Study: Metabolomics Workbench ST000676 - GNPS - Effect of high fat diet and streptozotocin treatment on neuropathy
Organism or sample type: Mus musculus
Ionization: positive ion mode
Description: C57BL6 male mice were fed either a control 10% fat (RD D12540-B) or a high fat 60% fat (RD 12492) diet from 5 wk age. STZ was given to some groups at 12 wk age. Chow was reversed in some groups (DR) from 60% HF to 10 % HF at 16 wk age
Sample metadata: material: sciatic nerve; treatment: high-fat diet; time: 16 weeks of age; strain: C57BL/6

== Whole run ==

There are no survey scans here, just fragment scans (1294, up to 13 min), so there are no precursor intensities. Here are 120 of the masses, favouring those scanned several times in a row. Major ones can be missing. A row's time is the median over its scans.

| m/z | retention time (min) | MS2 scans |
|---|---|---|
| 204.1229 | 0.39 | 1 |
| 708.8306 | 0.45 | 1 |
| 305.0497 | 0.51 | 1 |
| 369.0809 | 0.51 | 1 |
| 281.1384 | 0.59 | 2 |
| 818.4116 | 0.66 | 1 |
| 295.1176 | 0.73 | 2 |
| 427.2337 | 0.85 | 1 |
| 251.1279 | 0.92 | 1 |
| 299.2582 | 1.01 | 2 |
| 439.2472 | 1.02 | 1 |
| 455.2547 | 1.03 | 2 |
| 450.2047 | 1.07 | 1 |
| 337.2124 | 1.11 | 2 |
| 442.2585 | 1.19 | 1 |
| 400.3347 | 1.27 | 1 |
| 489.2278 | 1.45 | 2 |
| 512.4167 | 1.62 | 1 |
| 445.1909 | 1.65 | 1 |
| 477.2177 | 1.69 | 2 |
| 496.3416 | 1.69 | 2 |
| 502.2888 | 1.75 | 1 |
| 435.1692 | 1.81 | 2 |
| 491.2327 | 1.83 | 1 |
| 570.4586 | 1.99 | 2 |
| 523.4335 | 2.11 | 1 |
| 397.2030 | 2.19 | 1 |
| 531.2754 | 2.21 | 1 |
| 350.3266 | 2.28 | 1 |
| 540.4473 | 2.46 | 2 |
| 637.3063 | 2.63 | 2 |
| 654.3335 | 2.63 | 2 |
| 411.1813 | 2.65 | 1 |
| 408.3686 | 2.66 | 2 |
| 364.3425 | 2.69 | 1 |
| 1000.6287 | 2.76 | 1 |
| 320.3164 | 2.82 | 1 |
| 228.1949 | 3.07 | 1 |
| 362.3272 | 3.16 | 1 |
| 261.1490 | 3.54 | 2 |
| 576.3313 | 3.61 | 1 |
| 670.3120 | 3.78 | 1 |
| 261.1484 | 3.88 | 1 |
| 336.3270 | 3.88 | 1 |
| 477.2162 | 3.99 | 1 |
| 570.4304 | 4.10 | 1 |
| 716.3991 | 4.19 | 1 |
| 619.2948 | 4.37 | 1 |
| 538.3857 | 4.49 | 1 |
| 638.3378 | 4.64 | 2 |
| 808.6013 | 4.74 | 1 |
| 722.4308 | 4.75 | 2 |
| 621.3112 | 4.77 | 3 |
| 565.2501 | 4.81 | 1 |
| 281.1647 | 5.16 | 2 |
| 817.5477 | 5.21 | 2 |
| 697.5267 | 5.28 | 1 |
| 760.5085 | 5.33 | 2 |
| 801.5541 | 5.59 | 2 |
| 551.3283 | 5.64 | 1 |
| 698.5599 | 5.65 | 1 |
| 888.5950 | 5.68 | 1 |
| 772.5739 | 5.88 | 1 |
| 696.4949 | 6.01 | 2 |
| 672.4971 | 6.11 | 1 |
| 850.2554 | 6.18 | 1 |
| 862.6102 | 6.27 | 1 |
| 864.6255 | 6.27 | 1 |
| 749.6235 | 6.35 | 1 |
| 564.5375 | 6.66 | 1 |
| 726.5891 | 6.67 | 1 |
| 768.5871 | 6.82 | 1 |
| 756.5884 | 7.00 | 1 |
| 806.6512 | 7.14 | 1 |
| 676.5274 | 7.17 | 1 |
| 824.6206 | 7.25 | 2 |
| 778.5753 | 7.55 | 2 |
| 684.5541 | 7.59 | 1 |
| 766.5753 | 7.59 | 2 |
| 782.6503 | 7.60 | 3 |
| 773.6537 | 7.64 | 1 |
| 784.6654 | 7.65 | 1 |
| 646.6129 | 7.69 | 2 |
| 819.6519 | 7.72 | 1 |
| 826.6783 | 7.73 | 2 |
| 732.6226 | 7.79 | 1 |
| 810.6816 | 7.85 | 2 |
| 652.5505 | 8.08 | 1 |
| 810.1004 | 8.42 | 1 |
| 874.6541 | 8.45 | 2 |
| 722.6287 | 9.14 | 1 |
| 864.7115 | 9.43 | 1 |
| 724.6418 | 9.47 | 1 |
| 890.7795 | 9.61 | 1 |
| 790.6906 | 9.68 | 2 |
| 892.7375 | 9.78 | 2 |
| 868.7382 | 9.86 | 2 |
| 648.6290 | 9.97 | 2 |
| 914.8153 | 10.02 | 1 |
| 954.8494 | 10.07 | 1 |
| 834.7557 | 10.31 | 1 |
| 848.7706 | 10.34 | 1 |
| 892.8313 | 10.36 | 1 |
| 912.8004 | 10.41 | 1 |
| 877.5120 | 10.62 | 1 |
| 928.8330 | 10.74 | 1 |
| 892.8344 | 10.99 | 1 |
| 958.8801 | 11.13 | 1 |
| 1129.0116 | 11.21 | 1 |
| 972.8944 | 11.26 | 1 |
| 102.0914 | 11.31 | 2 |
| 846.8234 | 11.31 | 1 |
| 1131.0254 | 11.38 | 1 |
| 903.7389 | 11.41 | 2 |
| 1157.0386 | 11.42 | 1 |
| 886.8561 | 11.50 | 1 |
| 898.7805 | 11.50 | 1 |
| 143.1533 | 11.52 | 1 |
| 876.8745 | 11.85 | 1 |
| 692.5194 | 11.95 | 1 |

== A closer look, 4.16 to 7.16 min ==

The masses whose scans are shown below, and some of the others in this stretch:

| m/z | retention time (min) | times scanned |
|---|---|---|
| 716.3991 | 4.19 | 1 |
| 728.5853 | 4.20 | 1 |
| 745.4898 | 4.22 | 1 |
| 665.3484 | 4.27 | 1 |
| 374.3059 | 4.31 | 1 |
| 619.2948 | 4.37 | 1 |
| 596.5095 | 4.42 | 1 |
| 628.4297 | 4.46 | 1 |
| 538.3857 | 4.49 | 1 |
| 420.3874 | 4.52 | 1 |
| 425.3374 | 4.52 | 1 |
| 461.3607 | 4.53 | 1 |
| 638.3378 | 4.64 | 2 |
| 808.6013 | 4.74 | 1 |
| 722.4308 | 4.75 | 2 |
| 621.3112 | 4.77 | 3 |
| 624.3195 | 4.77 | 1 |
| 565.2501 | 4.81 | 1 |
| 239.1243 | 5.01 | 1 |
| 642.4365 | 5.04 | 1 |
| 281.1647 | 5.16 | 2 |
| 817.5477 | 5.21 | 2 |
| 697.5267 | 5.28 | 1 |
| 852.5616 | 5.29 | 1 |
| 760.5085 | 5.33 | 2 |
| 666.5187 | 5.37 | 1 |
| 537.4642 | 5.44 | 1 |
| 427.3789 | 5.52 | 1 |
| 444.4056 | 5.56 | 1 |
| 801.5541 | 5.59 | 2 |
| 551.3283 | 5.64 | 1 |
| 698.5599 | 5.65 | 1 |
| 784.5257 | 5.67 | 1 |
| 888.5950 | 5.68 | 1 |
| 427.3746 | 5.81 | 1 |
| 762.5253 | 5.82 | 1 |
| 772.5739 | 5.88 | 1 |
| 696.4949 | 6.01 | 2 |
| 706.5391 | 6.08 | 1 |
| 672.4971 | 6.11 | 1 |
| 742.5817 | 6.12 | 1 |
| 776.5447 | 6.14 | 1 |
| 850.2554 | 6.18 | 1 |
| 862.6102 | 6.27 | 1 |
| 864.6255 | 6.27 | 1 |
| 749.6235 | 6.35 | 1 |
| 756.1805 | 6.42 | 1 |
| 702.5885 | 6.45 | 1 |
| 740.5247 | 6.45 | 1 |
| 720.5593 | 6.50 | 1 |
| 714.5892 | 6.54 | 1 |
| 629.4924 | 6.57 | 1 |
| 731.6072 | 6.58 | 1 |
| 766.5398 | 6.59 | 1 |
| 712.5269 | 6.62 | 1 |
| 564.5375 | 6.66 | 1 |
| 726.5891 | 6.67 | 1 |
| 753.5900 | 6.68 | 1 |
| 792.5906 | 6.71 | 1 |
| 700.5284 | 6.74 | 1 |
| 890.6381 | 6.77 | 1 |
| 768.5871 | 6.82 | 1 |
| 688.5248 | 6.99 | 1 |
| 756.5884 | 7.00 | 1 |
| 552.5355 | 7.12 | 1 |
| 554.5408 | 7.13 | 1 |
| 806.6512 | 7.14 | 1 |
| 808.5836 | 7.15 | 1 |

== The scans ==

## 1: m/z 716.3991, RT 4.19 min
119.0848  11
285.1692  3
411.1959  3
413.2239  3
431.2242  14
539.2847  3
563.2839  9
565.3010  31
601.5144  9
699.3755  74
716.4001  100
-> By mass alone: 119.0848 C9H11+.

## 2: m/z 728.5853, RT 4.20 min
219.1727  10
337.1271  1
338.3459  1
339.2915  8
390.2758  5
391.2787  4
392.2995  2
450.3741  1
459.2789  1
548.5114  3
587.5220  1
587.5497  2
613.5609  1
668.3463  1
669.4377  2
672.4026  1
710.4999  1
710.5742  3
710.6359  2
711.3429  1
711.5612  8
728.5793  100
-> Mass differences fit NH3 to 711.5612, H2O to 710.5742.

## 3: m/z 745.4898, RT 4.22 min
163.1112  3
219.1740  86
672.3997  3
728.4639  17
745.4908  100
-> Tentatively CC(C)(C)c1cc(Cn2c(=O)n(Cc3cc(C(C)(C)C)c(O)c(C(C)(C)C)c3)c(=O)n(Cc3cc(C(C)(C)C)c(O)c(C(C)(C)C)c3)c2=O)ccc1O (C44H61N3O6, [M+NH4]+). Confidence 0.67. Class: Benzene and substituted derivatives.
Peaks:
- 163.1112 C11H15O+
- 219.1740 C15H23O+
- 728.4639 C44H62N3O6+ loss of NH3
- 745.4908 C44H65N4O6+ precursor
Candidates for C44H61N3O6 [M+NH4]+, with the chance of each:
- CC(C)(C)c1cc(Cn2c(=O)n(Cc3cc(C(C)(C)C)c(O)c(C(C)(C)C)c3)c(=O)n(Cc3cc(C(C)(C)C)c(O)c(C(C)(C)C)c3)c2=O)ccc1O: 67%
- other: 33%

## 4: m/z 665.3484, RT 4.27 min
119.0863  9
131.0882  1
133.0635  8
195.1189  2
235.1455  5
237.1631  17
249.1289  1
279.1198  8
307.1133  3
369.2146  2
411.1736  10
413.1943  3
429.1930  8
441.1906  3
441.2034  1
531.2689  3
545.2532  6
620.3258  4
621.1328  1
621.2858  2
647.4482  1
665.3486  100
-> Mass differences fit CH3NO to 620.3258. By mass alone: 119.0863 C9H11+.

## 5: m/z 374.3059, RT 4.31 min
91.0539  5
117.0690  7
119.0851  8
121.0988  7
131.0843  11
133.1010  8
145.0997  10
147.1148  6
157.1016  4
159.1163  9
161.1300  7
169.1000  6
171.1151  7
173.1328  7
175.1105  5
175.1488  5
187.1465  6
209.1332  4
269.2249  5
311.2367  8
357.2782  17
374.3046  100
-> Best ion formula, uncertain: C24H40NO2+. Confidence 0.69.
Peaks:
- 91.0539 C7H7+
- 117.0690 C9H9+
- 119.0851 C9H11+
- 133.1010 C10H13+
- 157.1016 C12H13+
- 159.1163 C12H15+
- 173.1328 C13H17+
- 175.1488 C13H19+
- 269.2249 C20H29+
- 311.2367 C22H31O+
- 357.2782 C24H37O2+ loss of NH3
- 374.3046 C24H40NO2+ precursor

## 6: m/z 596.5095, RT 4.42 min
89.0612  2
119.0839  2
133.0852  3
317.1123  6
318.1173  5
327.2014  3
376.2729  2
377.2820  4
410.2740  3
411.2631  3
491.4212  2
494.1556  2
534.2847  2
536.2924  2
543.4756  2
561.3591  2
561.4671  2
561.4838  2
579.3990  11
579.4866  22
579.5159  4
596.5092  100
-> Best ion formula, uncertain: C32H70NO8+.

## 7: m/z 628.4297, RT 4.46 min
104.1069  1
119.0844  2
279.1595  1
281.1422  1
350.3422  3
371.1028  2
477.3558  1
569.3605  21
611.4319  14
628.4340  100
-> Likely the lipid LPC 24:1 (C32H64NO7P, [M+Na]+). Confidence 0.78.
Peaks:
- 104.1069 C5H14NO+
- 279.1595 C16H23O4+
- 350.3422 C23H44NO+
- 569.3605 C29H55NaO7P+ loss of C3H9N
- 628.4340 C32H64NNaO7P+ precursor

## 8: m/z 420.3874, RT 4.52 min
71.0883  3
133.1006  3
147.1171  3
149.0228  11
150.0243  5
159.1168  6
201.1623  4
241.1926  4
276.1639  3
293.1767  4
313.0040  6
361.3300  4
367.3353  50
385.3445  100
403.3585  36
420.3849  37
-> [M+NH4]+ of C27H46O2; a weak lead is CC(C)CCCC(C)C1CCC2C3CC4OC45CC(O)CCC5(C)C3CCC12C or something close to it. Confidence 0.62. Class: Steroids and steroid derivatives.
Peaks:
- 159.1168 C12H15+
- 367.3353 C27H43+ loss of 2 H2O + NH3
- 385.3445 C27H45O+ loss of H2O + NH3
- 403.3585 C27H47O2+ loss of NH3
- 420.3849 C27H50NO2+ precursor

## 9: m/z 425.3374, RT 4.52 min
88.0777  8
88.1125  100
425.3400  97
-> Best ion formula, uncertain: C24H45N2O4+. This ion alone may not settle the call. Confidence 0.61.
Peaks:
- 88.1125 C5H14N+
- 425.3400 C24H45N2O4+ precursor

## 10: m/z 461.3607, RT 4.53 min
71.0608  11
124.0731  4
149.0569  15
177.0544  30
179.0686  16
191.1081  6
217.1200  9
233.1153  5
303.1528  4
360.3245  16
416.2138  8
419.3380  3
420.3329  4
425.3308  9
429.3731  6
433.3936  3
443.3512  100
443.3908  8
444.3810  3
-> Mass differences fit H2O to 443.3512. By mass alone: 71.0608 C3H7N2+. Candidate ion formulas, none certain: C27H50NaO4+ 0.18.

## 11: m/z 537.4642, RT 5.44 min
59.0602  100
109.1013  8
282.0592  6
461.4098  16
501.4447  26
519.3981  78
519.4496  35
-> Mass differences fit 2 H2O to 501.4447. By mass alone: 109.1013 C8H13+, 59.0602 C2H7N2+.

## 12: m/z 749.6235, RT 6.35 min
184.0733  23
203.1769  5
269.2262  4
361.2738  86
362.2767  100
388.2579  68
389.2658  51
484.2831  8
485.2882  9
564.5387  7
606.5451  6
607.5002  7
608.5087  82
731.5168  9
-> Best ion formula, uncertain: C41H86N2O7P+.

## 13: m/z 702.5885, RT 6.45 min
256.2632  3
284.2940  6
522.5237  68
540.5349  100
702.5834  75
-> [M+H]+ of C40H79NO8. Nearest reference: HexCer 34:0;O2; the fit is partial.
Peaks:
- 256.2632 C16H34NO+
- 284.2940 C18H38NO+
- 522.5237 C34H68NO2+
- 540.5349 C34H70NO3+
- 702.5834 C40H80NO8+ precursor

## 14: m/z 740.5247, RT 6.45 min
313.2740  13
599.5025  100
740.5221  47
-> Ion formula C41H75NO8P+; adduct and structure open. Confidence 1.00. Class: Glycerophospholipids.
Peaks:
- 313.2740 C19H37O3+
- 599.5025 C39H67O4+
- 740.5221 C41H75NO8P+ precursor

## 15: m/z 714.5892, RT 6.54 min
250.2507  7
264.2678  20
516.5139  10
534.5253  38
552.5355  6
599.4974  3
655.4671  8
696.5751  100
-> Likely formula C41H79NO8 ([M+H]+, ion C41H80NO8+). Confidence 0.99. Class: Sphingolipids.
Peaks:
- 264.2678 C18H34N+
- 516.5139 C35H66NO+
- 534.5253 C35H68NO2+
- 552.5355 C35H70NO3+
- 696.5751 C41H78NO7+ loss of H2O

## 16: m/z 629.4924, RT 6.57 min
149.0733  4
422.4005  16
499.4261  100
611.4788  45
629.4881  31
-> Likely formula C35H68N2O5S ([M+H]+, ion C35H69N2O5S+). Confidence 0.98.
Peaks:
- 149.0733 C5H13N2OS+
- 422.4005 C27H52NO2+
- 611.4788 C35H67N2O4S+ loss of H2O
- 629.4881 C35H69N2O5S+ precursor
Candidates for C35H68N2O5S [M+H]+, with the chance of each:
- CCCCCCCCCCCCCCCCCCCCCCCC(=O)SCCNC(=O)CCNC(=O)C(O)C(C)(C)CO (in silico): 11%
- other: 89%

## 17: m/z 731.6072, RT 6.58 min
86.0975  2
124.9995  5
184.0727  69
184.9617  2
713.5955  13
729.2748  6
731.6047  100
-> Lipid: SM 36:1;O2 (C41H83N2O6P, [M+H]+).
Peaks:
- 124.9995 C2H6O4P+
- 184.0727 C5H15NO4P+
- 713.5955 C41H82N2O5P+ loss of H2O
- 731.6047 C41H84N2O6P+ precursor

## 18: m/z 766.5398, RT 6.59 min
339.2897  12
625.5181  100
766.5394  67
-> Ion formula C43H77NO8P+; adduct and structure open. Confidence 1.00. Class: Glycerophospholipids.
Peaks:
- 339.2897 C21H39O3+
- 625.5181 C41H69O4+
- 766.5394 C43H77NO8P+ precursor

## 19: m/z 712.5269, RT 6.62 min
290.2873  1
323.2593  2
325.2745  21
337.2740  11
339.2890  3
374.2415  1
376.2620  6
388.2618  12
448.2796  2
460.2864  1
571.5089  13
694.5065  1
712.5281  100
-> Likely formula C40H74NO7P ([M+H]+, ion C40H75NO7P+). Confidence 0.98.
Peaks:
- 323.2593 C20H35O3+
- 325.2745 C20H37O3+
- 337.2740 C21H37O3+
- 339.2890 C21H39O3+
- 448.2796 C22H43NO6P+
- 571.5089 C38H67O3+
- 712.5281 C40H75NO7P+ precursor

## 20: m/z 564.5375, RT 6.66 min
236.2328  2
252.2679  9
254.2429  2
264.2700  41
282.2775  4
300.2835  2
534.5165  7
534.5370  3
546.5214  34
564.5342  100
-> Cer 18:1;O2/18:1, C36H69NO3, [M+H]+; ceramide by its class-specific fragments.
Peaks:
- 252.2679 C17H34N+
- 264.2700 C18H34N+
- 282.2775 C18H36NO+
- 546.5214 C36H68NO2+ loss of H2O
- 564.5342 C36H70NO3+ precursor

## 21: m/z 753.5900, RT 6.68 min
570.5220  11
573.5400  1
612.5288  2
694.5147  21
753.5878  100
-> [M+Na]+ of SM 36:1;O2, C41H83N2O6P. Confidence 0.95.
Peaks:
- 694.5147 C38H74NNaO6P+ loss of C3H9N
- 753.5878 C41H83N2NaO6P+ precursor

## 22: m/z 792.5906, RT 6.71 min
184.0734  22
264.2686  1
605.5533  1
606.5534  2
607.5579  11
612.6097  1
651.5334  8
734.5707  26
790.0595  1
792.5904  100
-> [M+H]+ of PC O-38:6, C46H82NO7P (rule-based lipid annotation).
Peaks:
- 184.0734 C5H15NO4P+
- 264.2686 C18H34N+
- 792.5904 C46H83NO7P+ precursor

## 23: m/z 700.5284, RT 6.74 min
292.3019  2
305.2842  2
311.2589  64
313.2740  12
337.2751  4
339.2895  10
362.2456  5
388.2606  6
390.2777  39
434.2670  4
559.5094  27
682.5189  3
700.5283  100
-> Likely formula C39H74NO7P ([M+H]+, ion C39H75NO7P+). Confidence 1.00. Class: Glycerophospholipids.
Peaks:
- 311.2589 C19H35O3+
- 313.2740 C19H37O3+
- 337.2751 C21H37O3+
- 339.2895 C21H39O3+
- 388.2606 C20H39NO4P+
- 390.2777 C20H41NO4P+
- 434.2670 C21H41NO6P+
- 559.5094 C37H67O3+
- 682.5189 C39H73NO6P+ loss of H2O
- 700.5283 C39H75NO7P+ precursor

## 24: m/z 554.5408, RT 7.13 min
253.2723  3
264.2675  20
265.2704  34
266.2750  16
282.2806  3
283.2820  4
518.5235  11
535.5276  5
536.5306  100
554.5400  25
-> Best ion formula, uncertain: C35H70NO3+. The selected precursor is its M+2 isotope peak.

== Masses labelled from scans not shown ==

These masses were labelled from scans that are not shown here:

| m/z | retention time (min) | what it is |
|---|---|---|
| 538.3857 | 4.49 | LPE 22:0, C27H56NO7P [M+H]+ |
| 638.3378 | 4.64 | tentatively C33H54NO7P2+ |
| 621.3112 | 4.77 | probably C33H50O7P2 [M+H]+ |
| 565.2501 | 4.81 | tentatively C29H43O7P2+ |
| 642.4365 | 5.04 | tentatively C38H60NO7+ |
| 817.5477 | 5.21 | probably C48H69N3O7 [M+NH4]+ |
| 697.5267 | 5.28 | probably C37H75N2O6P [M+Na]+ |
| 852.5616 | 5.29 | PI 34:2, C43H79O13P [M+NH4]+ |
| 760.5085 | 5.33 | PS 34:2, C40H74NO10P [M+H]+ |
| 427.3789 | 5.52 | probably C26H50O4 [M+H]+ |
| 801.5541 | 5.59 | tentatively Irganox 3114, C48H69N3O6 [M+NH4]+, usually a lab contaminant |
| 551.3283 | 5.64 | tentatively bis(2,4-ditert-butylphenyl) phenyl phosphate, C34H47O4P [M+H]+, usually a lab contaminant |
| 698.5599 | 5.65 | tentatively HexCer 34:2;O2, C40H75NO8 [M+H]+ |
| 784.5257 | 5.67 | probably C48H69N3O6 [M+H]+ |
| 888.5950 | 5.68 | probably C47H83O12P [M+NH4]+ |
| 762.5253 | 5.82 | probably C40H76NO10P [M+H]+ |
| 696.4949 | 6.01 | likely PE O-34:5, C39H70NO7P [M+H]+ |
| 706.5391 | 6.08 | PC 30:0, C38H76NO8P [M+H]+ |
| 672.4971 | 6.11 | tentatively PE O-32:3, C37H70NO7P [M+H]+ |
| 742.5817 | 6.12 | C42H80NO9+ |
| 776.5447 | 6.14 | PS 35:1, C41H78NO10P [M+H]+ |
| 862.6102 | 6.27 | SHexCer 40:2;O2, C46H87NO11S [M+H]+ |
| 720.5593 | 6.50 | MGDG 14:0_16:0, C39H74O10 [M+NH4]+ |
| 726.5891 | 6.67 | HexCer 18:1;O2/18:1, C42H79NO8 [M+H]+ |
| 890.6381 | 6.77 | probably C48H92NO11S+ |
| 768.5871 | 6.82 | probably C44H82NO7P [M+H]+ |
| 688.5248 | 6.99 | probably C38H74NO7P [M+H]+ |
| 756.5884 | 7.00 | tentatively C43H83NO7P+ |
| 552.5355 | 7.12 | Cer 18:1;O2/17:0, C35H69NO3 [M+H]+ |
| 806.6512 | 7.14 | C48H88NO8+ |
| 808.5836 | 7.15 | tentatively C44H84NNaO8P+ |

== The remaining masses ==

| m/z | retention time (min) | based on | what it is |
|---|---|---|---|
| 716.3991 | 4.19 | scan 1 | unknown |
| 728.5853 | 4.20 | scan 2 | unknown |
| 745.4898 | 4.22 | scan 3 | tentatively CC(C)(C)c1cc(Cn2c(=O)n(Cc3cc(C(C)(C)C)c(O)c(C(C)(C)C)c3)c(=O)n(Cc3cc(C(C)(C)C)c(O)c(C(C)(C)C)c3)c2=O)ccc1O, C44H61N3O6 [M+NH4]+, usually a lab contaminant |
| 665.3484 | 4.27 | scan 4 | unknown |
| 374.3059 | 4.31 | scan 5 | tentatively C24H40NO2+ |
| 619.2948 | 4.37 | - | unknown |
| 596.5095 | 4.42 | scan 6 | tentatively C32H70NO8+ |
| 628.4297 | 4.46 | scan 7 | likely LPC 24:1, C32H64NO7P [M+Na]+ |
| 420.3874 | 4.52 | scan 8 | tentatively CC(C)CCCC(C)C1CCC2C3CC4OC45CC(O)CCC5(C)C3CCC12C or an isomer, C27H46O2 [M+NH4]+ |
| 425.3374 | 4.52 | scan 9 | tentatively C24H45N2O4+ |
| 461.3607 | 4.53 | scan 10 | unknown |
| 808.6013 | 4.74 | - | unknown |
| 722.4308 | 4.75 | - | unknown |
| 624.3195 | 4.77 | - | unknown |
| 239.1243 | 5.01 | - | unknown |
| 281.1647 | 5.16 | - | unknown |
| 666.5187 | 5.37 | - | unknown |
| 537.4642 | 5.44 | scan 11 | unknown |
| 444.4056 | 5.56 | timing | probably [M+NH4]+ of the molecule that gives 427.3789 (C26H50O4) |
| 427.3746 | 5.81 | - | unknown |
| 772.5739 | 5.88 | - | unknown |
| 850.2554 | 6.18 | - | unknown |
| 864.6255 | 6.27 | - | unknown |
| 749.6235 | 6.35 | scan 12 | tentatively C41H86N2O7P+ |
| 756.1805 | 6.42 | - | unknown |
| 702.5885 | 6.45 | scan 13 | tentatively HexCer 34:0;O2 or an isomer, C40H79NO8 [M+H]+ |
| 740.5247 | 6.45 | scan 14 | C41H75NO8P+ |
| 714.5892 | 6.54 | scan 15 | probably C41H79NO8 [M+H]+ |
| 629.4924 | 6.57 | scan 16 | probably C35H68N2O5S [M+H]+ |
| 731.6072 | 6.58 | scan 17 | SM 36:1;O2, C41H83N2O6P [M+H]+ |
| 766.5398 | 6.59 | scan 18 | C43H77NO8P+ |
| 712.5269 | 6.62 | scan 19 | probably C40H74NO7P [M+H]+ |
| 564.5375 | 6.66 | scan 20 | Cer 18:1;O2/18:1, C36H69NO3 [M+H]+ |
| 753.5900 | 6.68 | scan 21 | SM 36:1;O2, C41H83N2O6P [M+Na]+ |
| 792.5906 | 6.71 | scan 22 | PC O-38:6, C46H82NO7P [M+H]+ |
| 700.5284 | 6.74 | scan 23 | probably C39H74NO7P [M+H]+ |
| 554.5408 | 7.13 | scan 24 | perhaps an isotope peak of C35H70NO3+ |

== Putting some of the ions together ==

- At 5.52 min, 2 masses probably come from one molecule, C26H50O4: 427.3789 [M+H]+ and 444.4056 [M+NH4]+.